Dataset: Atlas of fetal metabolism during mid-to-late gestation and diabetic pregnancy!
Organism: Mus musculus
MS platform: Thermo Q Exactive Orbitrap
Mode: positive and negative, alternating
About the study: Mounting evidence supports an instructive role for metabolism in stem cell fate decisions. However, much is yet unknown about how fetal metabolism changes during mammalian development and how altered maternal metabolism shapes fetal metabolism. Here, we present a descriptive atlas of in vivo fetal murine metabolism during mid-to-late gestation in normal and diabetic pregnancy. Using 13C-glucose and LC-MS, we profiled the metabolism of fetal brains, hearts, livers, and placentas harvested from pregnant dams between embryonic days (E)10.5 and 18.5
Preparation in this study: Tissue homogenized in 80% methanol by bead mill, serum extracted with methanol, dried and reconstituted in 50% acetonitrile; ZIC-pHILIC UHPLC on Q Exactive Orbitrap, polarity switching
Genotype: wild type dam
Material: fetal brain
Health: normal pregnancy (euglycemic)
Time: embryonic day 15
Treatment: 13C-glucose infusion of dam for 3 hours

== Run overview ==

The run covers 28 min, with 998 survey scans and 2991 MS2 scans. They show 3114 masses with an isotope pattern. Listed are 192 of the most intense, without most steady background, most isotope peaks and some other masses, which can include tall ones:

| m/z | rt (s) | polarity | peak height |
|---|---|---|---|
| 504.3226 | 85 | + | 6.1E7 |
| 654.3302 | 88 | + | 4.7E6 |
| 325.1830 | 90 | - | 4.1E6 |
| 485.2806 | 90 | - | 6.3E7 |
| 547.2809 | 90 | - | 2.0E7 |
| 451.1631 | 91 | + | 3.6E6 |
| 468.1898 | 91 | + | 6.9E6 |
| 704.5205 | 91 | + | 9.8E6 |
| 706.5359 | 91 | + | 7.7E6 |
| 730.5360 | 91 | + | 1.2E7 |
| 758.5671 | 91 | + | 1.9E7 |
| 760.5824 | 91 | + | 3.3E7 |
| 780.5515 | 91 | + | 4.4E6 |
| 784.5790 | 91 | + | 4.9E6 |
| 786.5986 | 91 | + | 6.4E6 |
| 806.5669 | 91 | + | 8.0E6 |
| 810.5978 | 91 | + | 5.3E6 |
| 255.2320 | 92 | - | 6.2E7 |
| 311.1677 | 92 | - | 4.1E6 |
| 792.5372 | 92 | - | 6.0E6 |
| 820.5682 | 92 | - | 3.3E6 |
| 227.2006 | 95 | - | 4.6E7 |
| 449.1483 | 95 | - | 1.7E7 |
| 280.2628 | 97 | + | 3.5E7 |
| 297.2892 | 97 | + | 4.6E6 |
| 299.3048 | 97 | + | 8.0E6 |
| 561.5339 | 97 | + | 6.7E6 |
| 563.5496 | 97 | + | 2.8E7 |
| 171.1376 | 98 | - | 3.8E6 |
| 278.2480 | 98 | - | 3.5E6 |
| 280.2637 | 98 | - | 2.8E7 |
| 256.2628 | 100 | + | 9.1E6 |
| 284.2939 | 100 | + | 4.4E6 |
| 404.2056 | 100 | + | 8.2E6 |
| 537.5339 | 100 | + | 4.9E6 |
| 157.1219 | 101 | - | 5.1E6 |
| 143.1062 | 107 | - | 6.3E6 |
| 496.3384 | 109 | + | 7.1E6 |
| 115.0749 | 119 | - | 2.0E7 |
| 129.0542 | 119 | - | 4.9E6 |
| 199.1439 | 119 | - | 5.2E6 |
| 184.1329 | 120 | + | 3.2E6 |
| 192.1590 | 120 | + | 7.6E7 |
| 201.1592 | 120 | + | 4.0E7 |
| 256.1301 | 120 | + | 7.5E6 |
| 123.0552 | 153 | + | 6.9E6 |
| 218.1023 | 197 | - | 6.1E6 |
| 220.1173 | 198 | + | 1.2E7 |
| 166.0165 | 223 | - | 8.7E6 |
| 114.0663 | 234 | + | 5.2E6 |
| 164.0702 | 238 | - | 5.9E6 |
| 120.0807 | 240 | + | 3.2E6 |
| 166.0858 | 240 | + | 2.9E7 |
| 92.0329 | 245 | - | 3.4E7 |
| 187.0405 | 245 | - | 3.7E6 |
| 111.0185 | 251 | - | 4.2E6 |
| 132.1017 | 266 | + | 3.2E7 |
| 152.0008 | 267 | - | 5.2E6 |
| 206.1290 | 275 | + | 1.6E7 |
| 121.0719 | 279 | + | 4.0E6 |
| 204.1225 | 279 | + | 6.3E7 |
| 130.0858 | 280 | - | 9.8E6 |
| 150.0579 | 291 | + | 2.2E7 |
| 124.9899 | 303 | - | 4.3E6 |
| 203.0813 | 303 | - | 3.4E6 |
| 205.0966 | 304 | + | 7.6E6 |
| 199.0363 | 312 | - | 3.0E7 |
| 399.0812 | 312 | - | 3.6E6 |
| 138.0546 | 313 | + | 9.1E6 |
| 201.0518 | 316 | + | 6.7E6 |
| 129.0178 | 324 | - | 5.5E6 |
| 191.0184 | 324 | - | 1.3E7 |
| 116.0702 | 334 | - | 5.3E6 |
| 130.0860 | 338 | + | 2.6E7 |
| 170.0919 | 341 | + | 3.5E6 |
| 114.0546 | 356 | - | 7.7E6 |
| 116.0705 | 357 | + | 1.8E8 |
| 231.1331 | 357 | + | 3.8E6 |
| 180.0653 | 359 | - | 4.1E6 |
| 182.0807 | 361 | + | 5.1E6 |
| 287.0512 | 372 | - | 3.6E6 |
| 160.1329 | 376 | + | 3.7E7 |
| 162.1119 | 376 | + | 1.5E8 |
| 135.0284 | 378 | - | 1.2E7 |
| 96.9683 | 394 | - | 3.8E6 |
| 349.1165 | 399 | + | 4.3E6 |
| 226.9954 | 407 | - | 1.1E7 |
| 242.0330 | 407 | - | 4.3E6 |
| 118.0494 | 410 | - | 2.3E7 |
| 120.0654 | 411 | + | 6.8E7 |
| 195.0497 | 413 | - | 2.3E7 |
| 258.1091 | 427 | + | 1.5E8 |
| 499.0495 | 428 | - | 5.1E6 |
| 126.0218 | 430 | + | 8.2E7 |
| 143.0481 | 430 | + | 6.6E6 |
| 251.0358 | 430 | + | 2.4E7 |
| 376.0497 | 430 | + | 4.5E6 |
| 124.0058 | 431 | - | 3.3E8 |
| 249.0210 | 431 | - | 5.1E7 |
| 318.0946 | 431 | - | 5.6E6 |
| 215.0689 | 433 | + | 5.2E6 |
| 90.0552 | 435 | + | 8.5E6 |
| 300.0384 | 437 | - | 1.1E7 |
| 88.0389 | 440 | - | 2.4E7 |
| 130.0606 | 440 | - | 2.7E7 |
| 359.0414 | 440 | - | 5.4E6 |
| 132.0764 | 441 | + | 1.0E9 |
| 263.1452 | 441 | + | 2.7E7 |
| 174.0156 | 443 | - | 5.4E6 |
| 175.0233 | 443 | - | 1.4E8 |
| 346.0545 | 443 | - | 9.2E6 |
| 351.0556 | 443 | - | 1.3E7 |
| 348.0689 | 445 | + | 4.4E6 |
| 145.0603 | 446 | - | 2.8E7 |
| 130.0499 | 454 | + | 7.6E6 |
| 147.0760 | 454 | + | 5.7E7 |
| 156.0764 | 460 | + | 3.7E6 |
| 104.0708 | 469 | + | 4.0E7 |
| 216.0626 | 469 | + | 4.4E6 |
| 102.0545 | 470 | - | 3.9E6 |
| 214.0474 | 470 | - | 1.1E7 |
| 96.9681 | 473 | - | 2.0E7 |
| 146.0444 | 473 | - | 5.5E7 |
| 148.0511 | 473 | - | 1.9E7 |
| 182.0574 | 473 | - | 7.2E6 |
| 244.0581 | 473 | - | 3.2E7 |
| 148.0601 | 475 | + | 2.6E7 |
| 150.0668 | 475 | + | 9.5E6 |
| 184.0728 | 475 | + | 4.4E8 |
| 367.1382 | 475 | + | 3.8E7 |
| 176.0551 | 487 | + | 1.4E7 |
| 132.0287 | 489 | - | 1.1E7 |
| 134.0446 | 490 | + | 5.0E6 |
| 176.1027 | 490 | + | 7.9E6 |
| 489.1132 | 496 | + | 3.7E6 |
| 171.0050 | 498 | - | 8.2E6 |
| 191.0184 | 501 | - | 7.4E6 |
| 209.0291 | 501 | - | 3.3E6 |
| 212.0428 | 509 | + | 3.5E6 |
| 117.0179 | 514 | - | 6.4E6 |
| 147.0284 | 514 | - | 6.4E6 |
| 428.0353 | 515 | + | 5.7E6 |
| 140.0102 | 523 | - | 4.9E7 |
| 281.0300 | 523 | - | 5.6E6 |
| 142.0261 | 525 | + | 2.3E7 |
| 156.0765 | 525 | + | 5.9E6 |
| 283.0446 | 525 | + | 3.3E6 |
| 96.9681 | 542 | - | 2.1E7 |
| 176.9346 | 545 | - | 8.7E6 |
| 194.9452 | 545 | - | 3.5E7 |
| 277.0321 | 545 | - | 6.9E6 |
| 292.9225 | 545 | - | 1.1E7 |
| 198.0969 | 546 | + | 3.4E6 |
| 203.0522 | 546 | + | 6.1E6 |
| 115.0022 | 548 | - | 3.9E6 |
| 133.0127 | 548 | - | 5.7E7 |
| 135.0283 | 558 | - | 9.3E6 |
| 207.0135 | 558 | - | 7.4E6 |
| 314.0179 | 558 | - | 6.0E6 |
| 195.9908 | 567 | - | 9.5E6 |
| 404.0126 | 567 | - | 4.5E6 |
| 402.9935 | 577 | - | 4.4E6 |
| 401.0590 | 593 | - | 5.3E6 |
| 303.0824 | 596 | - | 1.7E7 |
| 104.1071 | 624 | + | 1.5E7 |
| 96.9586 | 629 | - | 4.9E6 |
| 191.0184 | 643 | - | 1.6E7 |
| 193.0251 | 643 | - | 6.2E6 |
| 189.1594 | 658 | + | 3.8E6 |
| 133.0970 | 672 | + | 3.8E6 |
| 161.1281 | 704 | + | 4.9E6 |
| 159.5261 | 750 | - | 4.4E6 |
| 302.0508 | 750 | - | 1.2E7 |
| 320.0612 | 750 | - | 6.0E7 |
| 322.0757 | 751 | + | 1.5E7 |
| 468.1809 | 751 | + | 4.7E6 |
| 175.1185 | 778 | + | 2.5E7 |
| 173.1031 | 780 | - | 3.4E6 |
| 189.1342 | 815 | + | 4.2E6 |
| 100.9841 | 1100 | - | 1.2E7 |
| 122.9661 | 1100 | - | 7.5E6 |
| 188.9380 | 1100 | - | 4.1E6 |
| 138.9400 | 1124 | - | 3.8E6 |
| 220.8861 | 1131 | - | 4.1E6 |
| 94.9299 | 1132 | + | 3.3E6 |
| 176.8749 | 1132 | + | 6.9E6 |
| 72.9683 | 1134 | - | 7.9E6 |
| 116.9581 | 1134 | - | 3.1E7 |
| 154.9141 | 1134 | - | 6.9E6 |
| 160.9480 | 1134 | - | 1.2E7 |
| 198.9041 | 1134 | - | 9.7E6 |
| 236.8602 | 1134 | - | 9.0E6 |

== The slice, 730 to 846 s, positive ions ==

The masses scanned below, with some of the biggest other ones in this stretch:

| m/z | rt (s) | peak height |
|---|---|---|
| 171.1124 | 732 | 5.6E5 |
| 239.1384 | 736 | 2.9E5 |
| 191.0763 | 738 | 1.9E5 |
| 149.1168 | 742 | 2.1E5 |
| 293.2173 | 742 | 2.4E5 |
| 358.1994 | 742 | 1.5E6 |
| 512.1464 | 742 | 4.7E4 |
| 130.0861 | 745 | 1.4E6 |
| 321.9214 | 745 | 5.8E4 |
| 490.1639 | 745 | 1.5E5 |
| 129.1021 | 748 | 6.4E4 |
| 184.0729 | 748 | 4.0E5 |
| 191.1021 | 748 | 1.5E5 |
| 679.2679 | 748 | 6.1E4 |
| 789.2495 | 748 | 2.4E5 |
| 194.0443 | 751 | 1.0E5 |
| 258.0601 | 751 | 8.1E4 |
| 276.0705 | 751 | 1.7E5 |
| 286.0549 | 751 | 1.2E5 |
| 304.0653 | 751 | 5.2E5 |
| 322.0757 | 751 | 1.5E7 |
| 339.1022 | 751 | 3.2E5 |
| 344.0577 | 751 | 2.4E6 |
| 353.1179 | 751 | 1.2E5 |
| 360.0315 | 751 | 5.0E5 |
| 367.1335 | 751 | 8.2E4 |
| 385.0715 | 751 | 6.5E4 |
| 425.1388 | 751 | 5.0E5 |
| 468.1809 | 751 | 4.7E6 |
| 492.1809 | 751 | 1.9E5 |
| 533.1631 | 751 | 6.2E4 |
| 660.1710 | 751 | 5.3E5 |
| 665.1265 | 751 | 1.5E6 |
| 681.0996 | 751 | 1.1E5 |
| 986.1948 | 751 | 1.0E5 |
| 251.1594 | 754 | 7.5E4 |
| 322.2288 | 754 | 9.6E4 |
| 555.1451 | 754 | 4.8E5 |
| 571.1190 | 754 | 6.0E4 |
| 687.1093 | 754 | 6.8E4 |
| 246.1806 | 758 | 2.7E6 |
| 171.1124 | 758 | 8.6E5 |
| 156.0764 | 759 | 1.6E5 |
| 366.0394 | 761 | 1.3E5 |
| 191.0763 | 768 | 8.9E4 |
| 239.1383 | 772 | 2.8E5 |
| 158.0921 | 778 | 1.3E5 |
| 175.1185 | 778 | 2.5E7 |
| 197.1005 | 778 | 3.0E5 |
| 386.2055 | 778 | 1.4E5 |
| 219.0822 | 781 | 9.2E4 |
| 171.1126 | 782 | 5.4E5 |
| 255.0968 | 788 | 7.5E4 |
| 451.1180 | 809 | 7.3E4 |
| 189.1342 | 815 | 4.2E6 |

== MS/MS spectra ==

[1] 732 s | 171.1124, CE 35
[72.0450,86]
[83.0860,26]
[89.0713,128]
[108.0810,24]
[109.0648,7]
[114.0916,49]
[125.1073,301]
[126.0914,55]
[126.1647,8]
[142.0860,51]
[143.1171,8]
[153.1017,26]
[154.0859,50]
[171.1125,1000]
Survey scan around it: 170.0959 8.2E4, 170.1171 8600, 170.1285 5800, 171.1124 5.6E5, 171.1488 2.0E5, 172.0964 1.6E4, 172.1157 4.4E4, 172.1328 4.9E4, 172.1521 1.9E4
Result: The ion is C8H15N2O2+.
Peaks:
171.1125: C8H15N2O2+ (precursor)
154.0859: C8H12NO2+ loss of NH3
153.1017: C8H13N2O+ loss of H2O
142.0860: C7H12NO2+ loss of CH3N
126.0914: C7H12NO+ loss of CH3NO
125.1073: C7H13N2+ loss of CH2O2
114.0916: C6H12NO+ loss of C2H3NO
108.0810: C7H10N+ loss of CH5NO2
89.0713: C3H9N2O+ loss of C5H6O
83.0860: C6H11+ loss of C2H4N2O2
72.0450: C3H6NO+ loss of C5H9NO
Structure candidates for C8H14N2O2 [M+H]+, most likely first:
1,5-diazecane-2,6-dione, O=C1CCCCNC(=O)CCN1, p=0.10
other, p=0.90

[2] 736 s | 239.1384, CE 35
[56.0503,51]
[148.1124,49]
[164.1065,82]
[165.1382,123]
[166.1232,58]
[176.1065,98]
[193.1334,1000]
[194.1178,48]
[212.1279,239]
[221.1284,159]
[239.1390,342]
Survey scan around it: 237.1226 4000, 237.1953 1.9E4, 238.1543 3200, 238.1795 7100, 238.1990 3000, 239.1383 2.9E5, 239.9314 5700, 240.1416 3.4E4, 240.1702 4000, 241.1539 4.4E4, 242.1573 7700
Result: The ion is C12H19N2O3+. Class: Carboxylic acids and derivatives.
Peaks:
239.1390: C12H19N2O3+ (precursor)
221.1284: C12H17N2O2+ loss of H2O
212.1279: C11H18NO3+ loss of HCN
194.1178: C11H16NO2+ loss of CH3NO
193.1334: C11H17N2O+ loss of CH2O2
176.1065: C11H14NO+ loss of CH5NO2
166.1232: C10H16NO+ loss of C2H3NO2
165.1382: C10H17N2+ loss of C2H2O3
164.1065: C10H14NO+ loss of C2H5NO2
148.1124: C10H14N+ loss of C2H5NO3
56.0503: C3H6N+
Structure candidates for C12H18N2O3 [M+H]+, most likely first:
O=C(O)C1C2CNCC(C2)C2CCCC(=O)N21, p=0.04
2-amino-6-(2-formyl-5-methylpyrrol-1-yl)hexanoic acid, Cc1ccc(C=O)n1CCCCC(N)C(=O)O (in silico), p=0.04
O=C(O)C1CC2(CN1)CC1(CCCC1)NC2=O, p=0.03
other, p=0.89

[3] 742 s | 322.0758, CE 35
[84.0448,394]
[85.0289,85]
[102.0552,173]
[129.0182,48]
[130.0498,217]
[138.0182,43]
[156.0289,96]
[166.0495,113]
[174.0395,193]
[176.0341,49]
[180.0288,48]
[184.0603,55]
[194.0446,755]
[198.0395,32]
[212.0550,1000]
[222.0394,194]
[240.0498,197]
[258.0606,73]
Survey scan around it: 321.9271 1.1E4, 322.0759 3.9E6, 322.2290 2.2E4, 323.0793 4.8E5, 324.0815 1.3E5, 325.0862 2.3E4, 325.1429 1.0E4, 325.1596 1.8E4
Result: Likely formula C11H15NO10 ([M+H]+, ion C11H16NO10+).
Peaks:
258.0606: C10H12NO7+ loss of CH2O2 + H2O
240.0498: C10H10NO6+
222.0394: C10H8NO5+
212.0550: C9H10NO5+
194.0446: C9H8NO4+
184.0603: C8H10NO4+
180.0288: C8H6NO4+
176.0341: C9H6NO3+
174.0395: C6H8NO5+
166.0495: C8H8NO3+
156.0289: C6H6NO4+
138.0182: C6H4NO3+
130.0498: C5H8NO3+
129.0182: C5H5O4+
102.0552: C4H8NO2+
85.0289: C4H5O2+
84.0448: C4H6NO+

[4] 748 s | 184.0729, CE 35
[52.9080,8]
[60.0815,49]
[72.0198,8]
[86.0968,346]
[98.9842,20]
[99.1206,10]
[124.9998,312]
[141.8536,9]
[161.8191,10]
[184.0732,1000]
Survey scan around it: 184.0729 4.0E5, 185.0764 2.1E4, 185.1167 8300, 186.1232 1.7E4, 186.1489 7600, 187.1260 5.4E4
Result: Best structure, with high confidence: Phosphocholine, C[N+](C)(C)CCOP(=O)([O-])O (C5H15NO4P, [M]+).
Peaks:
184.0732: C5H15NO4P+ (precursor)
124.9998: C2H6O4P+ loss of C3H9N
98.9842: H4O4P+ loss of C5H11N
86.0968: C5H12N+ loss of H3PO4
60.0815: C3H10N+ protonated trimethylamine
Structure candidates for C5H14NO4P [M]+, most likely first:
Phosphocholine, C[N+](C)(C)CCOP(=O)([O-])O, p=0.96
other, p=0.04

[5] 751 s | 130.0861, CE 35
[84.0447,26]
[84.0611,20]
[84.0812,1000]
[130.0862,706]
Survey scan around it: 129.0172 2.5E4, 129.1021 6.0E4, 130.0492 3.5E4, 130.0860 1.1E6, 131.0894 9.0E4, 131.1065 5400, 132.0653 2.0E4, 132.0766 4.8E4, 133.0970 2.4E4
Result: Likely formula C6H11NO2 ([M+H]+, ion C6H12NO2+). Class: Carboxylic acids and derivatives.
Peaks:
130.0862: C6H12NO2+ (precursor)
84.0812: C5H10N+ loss of CH2O2
Structure candidates for C6H11NO2 [M+H]+, most likely first:
Pipecolic acid, O=C(O)C1CCCCN1, p=0.15
other, p=0.85

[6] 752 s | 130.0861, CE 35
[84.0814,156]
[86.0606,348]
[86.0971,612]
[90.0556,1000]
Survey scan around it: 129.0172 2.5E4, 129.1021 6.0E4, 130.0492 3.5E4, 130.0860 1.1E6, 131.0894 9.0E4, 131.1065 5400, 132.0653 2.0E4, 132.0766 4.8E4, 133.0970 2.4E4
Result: The ion is C6H12NO2+.
Peaks:
90.0556: C3H8NO2+ loss of C3H4
86.0971: C5H12N+ loss of CO2
86.0606: C4H8NO+ loss of C2H4O
84.0814: C5H10N+ loss of CH2O2
Structure candidates for C6H11NO2 [M+H]+, most likely first:
2-(prop-1-en-2-ylamino)propanoic acid, C=C(C)NC(C)C(=O)O, p=0.23
other, p=0.77

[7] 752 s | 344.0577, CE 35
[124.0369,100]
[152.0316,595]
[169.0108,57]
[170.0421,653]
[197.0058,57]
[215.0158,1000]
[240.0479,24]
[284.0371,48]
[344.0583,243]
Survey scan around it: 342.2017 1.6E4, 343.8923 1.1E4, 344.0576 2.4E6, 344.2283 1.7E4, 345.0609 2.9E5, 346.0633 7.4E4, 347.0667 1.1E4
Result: Comes out with scan 3, and together they fit one molecule, C11H15NO10, as [M+H]+ there and [M+Na]+ here. So this ion is probably C11H15NNaO10+.
Peaks:
344.0583: C11H15NNaO10+ (precursor)
284.0371: C9H11NNaO8+ loss of C2H4O2
215.0158: C6H8NaO7+
197.0058: C6H6NaO6+
170.0421: C5H9NNaO4+
169.0108: C5H6NaO5+
152.0316: C5H7NNaO3+
124.0369: C4H7NNaO2+
Structure candidates for C11H15NO10 [M+Na]+, most likely first:
O=C(O)CCC(NC(=O)CC(O)(CC(=O)O)C(=O)O)C(=O)O, p=0.16
O=C(O)CCC(NC(=O)C(O)(CC(=O)O)CC(=O)O)C(=O)O, p=0.05
NC(CCC(=O)OC(CC(=O)O)(CC(=O)O)C(=O)O)C(=O)O, p=0.05
NC(CCC(=O)O)C(=O)OC(CC(=O)O)(CC(=O)O)C(=O)O, p=0.04
other, p=0.70

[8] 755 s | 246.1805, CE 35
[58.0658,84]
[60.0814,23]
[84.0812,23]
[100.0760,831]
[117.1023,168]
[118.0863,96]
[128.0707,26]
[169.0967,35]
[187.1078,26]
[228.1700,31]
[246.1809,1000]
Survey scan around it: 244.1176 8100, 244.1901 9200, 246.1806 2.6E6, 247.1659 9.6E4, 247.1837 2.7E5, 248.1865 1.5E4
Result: Likely formula C11H24N3O3 ([M]+, ion C11H24N3O3+).
Peaks:
246.1809: C11H24N3O3+ (precursor)
169.0967: C8H13N2O2+
118.0863: C5H12NO2+
117.1023: C5H13N2O+
100.0760: C5H10NO+
58.0658: C3H8N+
Structure candidates for C11H24N3O3 [M]+, most likely first:
C[N+](C)(C)CC(=O)NCCCCC(N)C(=O)O, p=0.22
C[N+](C)(C)CC(=O)NC(CCCCN)C(=O)O (in silico), p=0.12
other, p=0.66

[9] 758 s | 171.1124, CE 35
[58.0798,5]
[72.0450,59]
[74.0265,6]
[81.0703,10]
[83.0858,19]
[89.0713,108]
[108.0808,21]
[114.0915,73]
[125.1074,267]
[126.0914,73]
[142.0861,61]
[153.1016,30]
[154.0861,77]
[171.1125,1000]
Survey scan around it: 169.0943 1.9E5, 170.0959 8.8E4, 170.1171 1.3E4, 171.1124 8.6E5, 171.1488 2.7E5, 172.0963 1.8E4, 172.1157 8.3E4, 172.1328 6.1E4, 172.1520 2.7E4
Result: The ion is C8H15N2O2+.
Peaks:
171.1125: C8H15N2O2+ (precursor)
154.0861: C8H12NO2+ loss of NH3
153.1016: C8H13N2O+ loss of H2O
142.0861: C7H12NO2+ loss of CH3N
126.0914: C7H12NO+ loss of CH3NO
125.1074: C7H13N2+ loss of CH2O2
114.0915: C6H12NO+ loss of C2H3NO
108.0808: C7H10N+ loss of CH5NO2
89.0713: C3H9N2O+ loss of C5H6O
83.0858: C6H11+ loss of C2H4N2O2
72.0450: C3H6NO+ loss of C5H9NO
Structure candidates for C8H14N2O2 [M+H]+, most likely first:
1,5-diazecane-2,6-dione, O=C1CCCCNC(=O)CCN1, p=0.10
other, p=0.90

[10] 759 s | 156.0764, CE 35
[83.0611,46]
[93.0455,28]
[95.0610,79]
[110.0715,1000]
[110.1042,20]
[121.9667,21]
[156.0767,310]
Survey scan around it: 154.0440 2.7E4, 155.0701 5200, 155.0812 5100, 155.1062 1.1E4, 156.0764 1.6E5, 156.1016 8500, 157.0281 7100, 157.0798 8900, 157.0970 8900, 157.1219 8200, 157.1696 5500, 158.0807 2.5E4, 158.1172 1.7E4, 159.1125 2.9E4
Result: Best structure, with high confidence: histidine, NC(Cc1c[nH]cn1)C(=O)O (C6H9N3O2, [M+H]+).
Peaks:
156.0767: C6H10N3O2+ (precursor)
110.0715: C5H8N3+ histidine immonium
95.0610: C5H7N2+ loss of CH3NO2
83.0611: C4H7N2+ from *Cc1c[nH]cn1
Structure candidates for C6H9N3O2 [M+H]+, most likely first:
histidine, NC(Cc1c[nH]cn1)C(=O)O, p=0.90
other, p=0.10

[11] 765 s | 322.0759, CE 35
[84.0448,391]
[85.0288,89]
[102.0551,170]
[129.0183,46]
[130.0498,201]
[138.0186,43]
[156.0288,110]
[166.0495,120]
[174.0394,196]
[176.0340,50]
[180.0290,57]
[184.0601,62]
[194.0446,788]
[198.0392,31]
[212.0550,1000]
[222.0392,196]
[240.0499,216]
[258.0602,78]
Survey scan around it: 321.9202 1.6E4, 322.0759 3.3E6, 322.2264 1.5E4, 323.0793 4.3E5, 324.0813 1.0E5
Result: Likely formula C11H15NO10 ([M+H]+, ion C11H16NO10+).
Peaks:
258.0602: C10H12NO7+ loss of CH2O2 + H2O
240.0499: C10H10NO6+
222.0392: C10H8NO5+
212.0550: C9H10NO5+
194.0446: C9H8NO4+
184.0601: C8H10NO4+
180.0290: C8H6NO4+
176.0340: C9H6NO3+
174.0394: C6H8NO5+
166.0495: C8H8NO3+
156.0288: C6H6NO4+
138.0186: C6H4NO3+
130.0498: C5H8NO3+
129.0183: C5H5O4+
102.0551: C4H8NO2+
85.0288: C4H5O2+
84.0448: C4H6NO+

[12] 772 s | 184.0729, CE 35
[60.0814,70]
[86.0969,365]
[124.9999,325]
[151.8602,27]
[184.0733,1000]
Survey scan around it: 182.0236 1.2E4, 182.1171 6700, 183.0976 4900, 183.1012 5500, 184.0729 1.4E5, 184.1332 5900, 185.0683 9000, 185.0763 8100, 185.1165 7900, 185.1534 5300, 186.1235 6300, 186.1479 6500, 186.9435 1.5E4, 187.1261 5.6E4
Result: Best structure, with high confidence: Phosphocholine, C[N+](C)(C)CCOP(=O)([O-])O (C5H15NO4P, [M]+).
Peaks:
184.0733: C5H15NO4P+ (precursor)
124.9999: C2H6O4P+ loss of C3H9N
86.0969: C5H12N+ loss of H3PO4
60.0814: C3H10N+ protonated trimethylamine
Structure candidates for C5H14NO4P [M]+, most likely first:
Phosphocholine, C[N+](C)(C)CCOP(=O)([O-])O, p=0.96
other, p=0.04

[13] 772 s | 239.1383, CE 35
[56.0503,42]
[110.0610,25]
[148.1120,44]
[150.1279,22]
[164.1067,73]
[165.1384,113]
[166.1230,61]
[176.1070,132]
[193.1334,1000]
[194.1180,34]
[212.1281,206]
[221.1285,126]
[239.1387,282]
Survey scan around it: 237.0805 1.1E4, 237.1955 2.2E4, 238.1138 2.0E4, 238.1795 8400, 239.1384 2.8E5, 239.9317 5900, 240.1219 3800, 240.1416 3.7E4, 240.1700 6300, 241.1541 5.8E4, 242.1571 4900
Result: The ion is C12H19N2O3+. Class: Carboxylic acids and derivatives.
Peaks:
239.1387: C12H19N2O3+ (precursor)
221.1285: C12H17N2O2+ loss of H2O
212.1281: C11H18NO3+ loss of HCN
193.1334: C11H17N2O+ loss of CH2O2
176.1070: C11H14NO+ loss of CH5NO2
166.1230: C10H16NO+ loss of C2H3NO2
165.1384: C10H17N2+ loss of C2H2O3
164.1067: C10H14NO+ loss of C2H5NO2
148.1120: C10H14N+ loss of C2H5NO3
56.0503: C3H6N+
Structure candidates for C12H18N2O3 [M+H]+, most likely first:
O=C(O)C1C2CNCC(C2)C2CCCC(=O)N21, p=0.04
2-amino-6-(2-formyl-5-methylpyrrol-1-yl)hexanoic acid, Cc1ccc(C=O)n1CCCCC(N)C(=O)O (in silico), p=0.04
O=C(O)C1CC2(CN1)CC1(CCCC1)NC2=O, p=0.03
other, p=0.89

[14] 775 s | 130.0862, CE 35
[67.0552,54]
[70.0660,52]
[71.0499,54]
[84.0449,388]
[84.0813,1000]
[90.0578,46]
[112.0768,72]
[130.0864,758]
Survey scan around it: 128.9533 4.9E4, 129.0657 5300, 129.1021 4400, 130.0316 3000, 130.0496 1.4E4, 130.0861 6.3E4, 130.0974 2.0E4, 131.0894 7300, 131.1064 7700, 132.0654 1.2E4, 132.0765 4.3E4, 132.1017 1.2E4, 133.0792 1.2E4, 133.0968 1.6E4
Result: The ion is C6H12NO2+.
Peaks:
130.0864: C6H12NO2+ (precursor)
84.0813: C5H10N+ loss of CH2O2
84.0449: C4H6NO+ loss of C2H6O
71.0499: C4H7O+ loss of C2H5NO
70.0660: C4H8N+ loss of C2H4O2
67.0552: C5H7+ loss of CH5NO2

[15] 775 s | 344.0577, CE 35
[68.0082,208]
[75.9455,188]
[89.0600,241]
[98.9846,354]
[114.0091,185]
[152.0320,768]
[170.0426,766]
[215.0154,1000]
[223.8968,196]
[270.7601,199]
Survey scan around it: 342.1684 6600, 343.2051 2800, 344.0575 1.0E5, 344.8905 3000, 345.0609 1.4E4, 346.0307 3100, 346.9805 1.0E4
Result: This mass peaks at the same time as that of scan 3, and together they fit one molecule, C11H15NO10, as [M+H]+ there and [M+Na]+ here. So this ion is probably C11H15NNaO10+.
Peaks:
215.0154: C6H8NaO7+
170.0426: C5H9NNaO4+
152.0320: C5H7NNaO3+
89.0600: C4H9O2+
Structure candidates for C11H15NO10 [M+Na]+, most likely first:
O=C(O)CCC(NC(=O)CC(O)(CC(=O)O)C(=O)O)C(=O)O, p=0.16
O=C(O)CCC(NC(=O)C(O)(CC(=O)O)CC(=O)O)C(=O)O, p=0.05
NC(CCC(=O)OC(CC(=O)O)(CC(=O)O)C(=O)O)C(=O)O, p=0.05
NC(CCC(=O)O)C(=O)OC(CC(=O)O)(CC(=O)O)C(=O)O, p=0.04
other, p=0.70

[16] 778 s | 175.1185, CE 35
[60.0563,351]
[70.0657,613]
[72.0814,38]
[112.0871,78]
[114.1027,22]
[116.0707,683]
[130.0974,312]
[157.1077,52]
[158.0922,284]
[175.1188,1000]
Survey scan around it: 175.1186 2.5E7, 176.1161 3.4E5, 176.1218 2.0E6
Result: C6H14N4O2, seen as [M+H]+. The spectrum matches Arginine, N=C(N)NCCCC(N)C(=O)O (MSI level 2).
Peaks:
175.1188: C6H15N4O2+ (precursor)
158.0922: C6H12N3O2+ loss of NH3
157.1077: C6H13N4O+ loss of H2O
130.0974: C5H12N3O+ loss of CH3NO
116.0707: C5H10NO2+ from *CCCC(N)C(=O)O
114.1027: C5H12N3+ loss of CH3NO2
112.0871: C5H10N3+ loss of CH5NO2
72.0814: C4H10N+
70.0657: C4H8N+

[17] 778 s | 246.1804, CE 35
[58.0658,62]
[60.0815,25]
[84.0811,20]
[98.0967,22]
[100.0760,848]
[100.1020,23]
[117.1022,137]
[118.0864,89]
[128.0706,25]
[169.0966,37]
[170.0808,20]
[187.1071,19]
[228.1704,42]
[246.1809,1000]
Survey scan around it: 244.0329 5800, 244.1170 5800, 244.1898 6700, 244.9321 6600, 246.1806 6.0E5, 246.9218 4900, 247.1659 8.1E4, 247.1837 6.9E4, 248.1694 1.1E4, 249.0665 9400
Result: Likely formula C11H24N3O3 ([M]+, ion C11H24N3O3+).
Peaks:
246.1809: C11H24N3O3+ (precursor)
228.1704: C11H22N3O2+ loss of H2O
169.0966: C8H13N2O2+
118.0864: C5H12NO2+
117.1022: C5H13N2O+
100.0760: C5H10NO+
58.0658: C3H8N+
Structure candidates for C11H24N3O3 [M]+, most likely first:
C[N+](C)(C)CC(=O)NCCCCC(N)C(=O)O, p=0.22
C[N+](C)(C)CC(=O)NC(CCCCN)C(=O)O (in silico), p=0.12
other, p=0.66

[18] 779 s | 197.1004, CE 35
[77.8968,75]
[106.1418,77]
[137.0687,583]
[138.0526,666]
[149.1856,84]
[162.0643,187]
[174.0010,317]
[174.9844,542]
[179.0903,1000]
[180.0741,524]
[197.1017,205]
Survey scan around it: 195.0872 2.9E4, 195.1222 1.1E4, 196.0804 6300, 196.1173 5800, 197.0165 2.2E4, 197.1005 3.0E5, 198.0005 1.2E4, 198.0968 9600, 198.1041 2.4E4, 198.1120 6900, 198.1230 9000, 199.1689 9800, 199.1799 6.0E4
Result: Elutes with scan 16, and the two masses fit one molecule, C6H14N4O2, as [M+H]+ there and [M+Na]+ here. [M+Na]+ of C6H14N4O2. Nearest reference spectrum Arginine, N=C(N)NCCCC(N)C(=O)O; the fit is partial, so an isomer is as likely.
Peaks:
197.1017: C6H14N4NaO2+ (precursor)
180.0741: C6H11N3NaO2+ loss of NH3
179.0903: C6H12N4NaO+ loss of H2O
138.0526: C5H9NNaO2+ loss of CH5N3
137.0687: C5H10N2NaO+ loss of CH4N2O

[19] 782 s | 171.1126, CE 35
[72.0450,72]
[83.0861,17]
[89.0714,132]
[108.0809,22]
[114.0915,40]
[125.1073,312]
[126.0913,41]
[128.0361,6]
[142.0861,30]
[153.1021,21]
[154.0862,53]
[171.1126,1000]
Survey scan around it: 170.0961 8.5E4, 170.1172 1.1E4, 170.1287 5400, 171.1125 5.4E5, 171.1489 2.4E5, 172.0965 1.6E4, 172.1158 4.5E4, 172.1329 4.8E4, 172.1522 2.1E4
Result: The ion is C8H15N2O2+.
Peaks:
171.1126: C8H15N2O2+ (precursor)
154.0862: C8H12NO2+ loss of NH3
153.1021: C8H13N2O+ loss of H2O
142.0861: C7H12NO2+ loss of CH3N
126.0913: C7H12NO+ loss of CH3NO
125.1073: C7H13N2+ loss of CH2O2
114.0915: C6H12NO+ loss of C2H3NO
108.0809: C7H10N+ loss of CH5NO2
89.0714: C3H9N2O+ loss of C5H6O
83.0861: C6H11+ loss of C2H4N2O2
72.0450: C3H6NO+ loss of C5H9NO
Structure candidates for C8H14N2O2 [M+H]+, most likely first:
1,5-diazecane-2,6-dione, O=C1CCCCNC(=O)CCN1, p=0.10
other, p=0.90

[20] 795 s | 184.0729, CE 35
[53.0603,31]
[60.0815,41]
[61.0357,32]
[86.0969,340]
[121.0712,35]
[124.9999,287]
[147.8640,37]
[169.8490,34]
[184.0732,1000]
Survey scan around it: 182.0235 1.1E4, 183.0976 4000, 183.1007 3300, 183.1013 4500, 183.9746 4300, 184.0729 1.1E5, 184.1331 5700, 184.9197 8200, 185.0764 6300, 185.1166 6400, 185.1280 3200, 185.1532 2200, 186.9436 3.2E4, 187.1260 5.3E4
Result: Best structure, with high confidence: Phosphocholine, C[N+](C)(C)CCOP(=O)([O-])O (C5H15NO4P, [M]+).
Peaks:
184.0732: C5H15NO4P+ (precursor)
124.9999: C2H6O4P+ loss of C3H9N
86.0969: C5H12N+ loss of H3PO4
60.0815: C3H10N+ protonated trimethylamine
Structure candidates for C5H14NO4P [M]+, most likely first:
Phosphocholine, C[N+](C)(C)CCOP(=O)([O-])O, p=0.93
other, p=0.07

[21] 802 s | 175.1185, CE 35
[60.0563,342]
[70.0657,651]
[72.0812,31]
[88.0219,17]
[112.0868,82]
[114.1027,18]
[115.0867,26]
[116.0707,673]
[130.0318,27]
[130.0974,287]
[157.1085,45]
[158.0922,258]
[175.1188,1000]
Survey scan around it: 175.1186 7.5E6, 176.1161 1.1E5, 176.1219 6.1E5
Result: C6H14N4O2, seen as [M+H]+. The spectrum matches Arginine, N=C(N)NCCCC(N)C(=O)O (MSI level 2). Regioisomers cannot be ruled out by MS2.
Peaks:
175.1188: C6H15N4O2+ (precursor)
158.0922: C6H12N3O2+ loss of NH3
157.1085: C6H13N4O+ loss of H2O
130.0974: C5H12N3O+ loss of CH3NO
116.0707: C5H10NO2+ from *CCCC(N)C(=O)O
115.0867: C5H11N2O+ loss of CH4N2O
114.1027: C5H12N3+ loss of CH3NO2
112.0868: C5H10N3+ loss of CH5NO2
72.0812: C4H10N+
70.0657: C4H8N+

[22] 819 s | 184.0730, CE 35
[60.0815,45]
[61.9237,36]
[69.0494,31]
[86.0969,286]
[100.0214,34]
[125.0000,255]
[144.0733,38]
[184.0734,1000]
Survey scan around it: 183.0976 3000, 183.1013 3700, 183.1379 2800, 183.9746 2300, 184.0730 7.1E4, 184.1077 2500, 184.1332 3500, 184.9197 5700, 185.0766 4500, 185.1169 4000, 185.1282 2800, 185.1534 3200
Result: Best structure, with high confidence: Phosphocholine, C[N+](C)(C)CCOP(=O)([O-])O (C5H15NO4P, [M]+).
Peaks:
184.0734: C5H15NO4P+ (precursor)
125.0000: C2H6O4P+ loss of C3H9N
86.0969: C5H12N+ loss of H3PO4
60.0815: C3H10N+ protonated trimethylamine
Structure candidates for C5H14NO4P [M]+, most likely first:
Phosphocholine, C[N+](C)(C)CCOP(=O)([O-])O, p=0.94
other, p=0.06

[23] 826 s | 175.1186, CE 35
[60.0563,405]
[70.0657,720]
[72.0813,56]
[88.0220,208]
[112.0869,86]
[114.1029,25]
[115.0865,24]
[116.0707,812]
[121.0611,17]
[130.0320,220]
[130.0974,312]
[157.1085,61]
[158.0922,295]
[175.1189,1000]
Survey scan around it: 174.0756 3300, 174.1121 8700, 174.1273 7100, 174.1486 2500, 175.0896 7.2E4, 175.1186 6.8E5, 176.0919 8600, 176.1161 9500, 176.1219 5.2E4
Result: Arginine, C6H14N4O2, [M+H]+, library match (level 2). SMILES N=C(N)NCCCC(N)C(=O)O.
Peaks:
175.1189: C6H15N4O2+ (precursor)
158.0922: C6H12N3O2+ loss of NH3
157.1085: C6H13N4O+ loss of H2O
130.0974: C5H12N3O+ loss of CH3NO
116.0707: C5H10NO2+ from *CCCC(N)C(=O)O
115.0865: C5H11N2O+ loss of CH4N2O
114.1029: C5H12N3+ loss of CH3NO2
112.0869: C5H10N3+ loss of CH5NO2
72.0813: C4H10N+
70.0657: C4H8N+

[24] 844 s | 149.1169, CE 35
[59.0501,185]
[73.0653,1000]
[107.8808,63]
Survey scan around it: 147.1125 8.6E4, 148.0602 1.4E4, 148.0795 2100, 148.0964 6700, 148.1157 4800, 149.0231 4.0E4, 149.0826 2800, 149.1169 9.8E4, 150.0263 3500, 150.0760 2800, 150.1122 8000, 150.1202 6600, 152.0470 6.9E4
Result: The ion is C7H17O3+.
Peaks:
73.0653: C4H9O+ loss of C3H8O2

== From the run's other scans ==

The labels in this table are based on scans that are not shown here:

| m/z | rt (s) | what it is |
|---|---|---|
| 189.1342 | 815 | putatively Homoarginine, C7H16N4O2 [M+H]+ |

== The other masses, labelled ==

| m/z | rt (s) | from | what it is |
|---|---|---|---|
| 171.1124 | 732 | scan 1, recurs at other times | C8H15N2O2+ (perhaps background, or a peak's tail) |
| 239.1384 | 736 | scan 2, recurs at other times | C12H19N2O3+ (perhaps background, or a peak's tail) |
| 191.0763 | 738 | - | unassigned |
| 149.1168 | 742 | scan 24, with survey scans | probably an isotope peak of 147.1124, and not the ion that its scan alone suggests |
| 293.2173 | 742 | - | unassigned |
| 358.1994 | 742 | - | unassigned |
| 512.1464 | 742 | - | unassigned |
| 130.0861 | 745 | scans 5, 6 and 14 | probably C6H11NO2 [M+H]+ |
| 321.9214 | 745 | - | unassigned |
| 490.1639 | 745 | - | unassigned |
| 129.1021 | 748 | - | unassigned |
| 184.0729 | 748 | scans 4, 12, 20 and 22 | Phosphocholine, C5H15NO4P [M]+ |
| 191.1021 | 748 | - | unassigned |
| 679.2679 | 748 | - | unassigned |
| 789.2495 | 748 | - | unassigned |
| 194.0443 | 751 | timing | probably an in-source fragment of the molecule that gives 322.0757 (C11H15NO10) |
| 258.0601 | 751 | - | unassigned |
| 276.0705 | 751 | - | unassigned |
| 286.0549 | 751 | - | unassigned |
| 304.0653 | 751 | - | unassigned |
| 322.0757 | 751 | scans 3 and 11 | probably C11H15NO10 [M+H]+ |
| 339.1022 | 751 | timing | probably [M+NH4]+ of the molecule that gives 322.0757 (C11H15NO10) |
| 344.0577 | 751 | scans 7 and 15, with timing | probably [M+Na]+ of the molecule that gives 322.0757 (C11H15NO10) |
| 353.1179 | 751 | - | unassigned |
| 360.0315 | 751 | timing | probably [M+K]+ of the molecule that gives 322.0757 (C11H15NO10) |
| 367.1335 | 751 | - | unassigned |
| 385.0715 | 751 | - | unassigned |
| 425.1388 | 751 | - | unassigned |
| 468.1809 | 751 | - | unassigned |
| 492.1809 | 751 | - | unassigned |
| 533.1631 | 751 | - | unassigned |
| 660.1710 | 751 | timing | probably [2M+NH4]+ of the molecule that gives 322.0757 (C11H15NO10) |
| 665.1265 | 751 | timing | probably [2M+Na]+ of the molecule that gives 322.0757 (C11H15NO10) |
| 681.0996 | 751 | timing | probably [2M+K]+ of the molecule that gives 322.0757 (C11H15NO10) |
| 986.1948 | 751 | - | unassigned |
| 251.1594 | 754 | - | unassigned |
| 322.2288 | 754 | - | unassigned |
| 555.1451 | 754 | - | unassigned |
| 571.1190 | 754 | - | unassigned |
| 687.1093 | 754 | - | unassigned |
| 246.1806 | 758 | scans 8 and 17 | probably C11H24N3O3 [M]+ |
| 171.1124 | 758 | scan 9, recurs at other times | C8H15N2O2+ (perhaps background, or a peak's tail) |
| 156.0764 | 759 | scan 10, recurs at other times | histidine, C6H9N3O2 [M+H]+ (perhaps background, or a peak's tail) |
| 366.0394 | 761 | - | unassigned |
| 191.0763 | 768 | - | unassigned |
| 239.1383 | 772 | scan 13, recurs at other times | C12H19N2O3+ (perhaps background, or a peak's tail) |
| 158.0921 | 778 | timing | probably [M+H-NH3]+ of the molecule that gives 175.1185 (putatively Arginine) |
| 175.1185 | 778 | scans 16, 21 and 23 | putatively Arginine, C6H14N4O2 [M+H]+ |
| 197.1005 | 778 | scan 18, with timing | probably [M+Na]+ of the molecule that gives 175.1185 (putatively Arginine) |
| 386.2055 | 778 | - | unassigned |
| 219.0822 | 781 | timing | probably [M+2Na-H]+ of the molecule that gives 175.1185 (putatively Arginine) |
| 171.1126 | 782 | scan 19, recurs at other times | C8H15N2O2+ (perhaps background, or a peak's tail) |
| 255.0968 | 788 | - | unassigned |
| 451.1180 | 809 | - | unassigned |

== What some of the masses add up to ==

- At 751 s, 8 masses probably come from one molecule, C11H15NO10: 322.0757 [M+H]+, 344.0577 [M+Na]+, 339.1022 [M+NH4]+, 360.0315 [M+K]+, 665.1265 [2M+Na]+, 660.1710 [2M+NH4]+, 681.0996 [2M+K]+ and 194.0443 fragment.
- At 778 s, 4 masses probably come from one molecule, putatively Arginine (C6H14N4O2): 175.1185 [M+H]+, 197.1005 [M+Na]+, 219.0822 [M+2Na-H]+ and 158.0921 [M+H-NH3]+.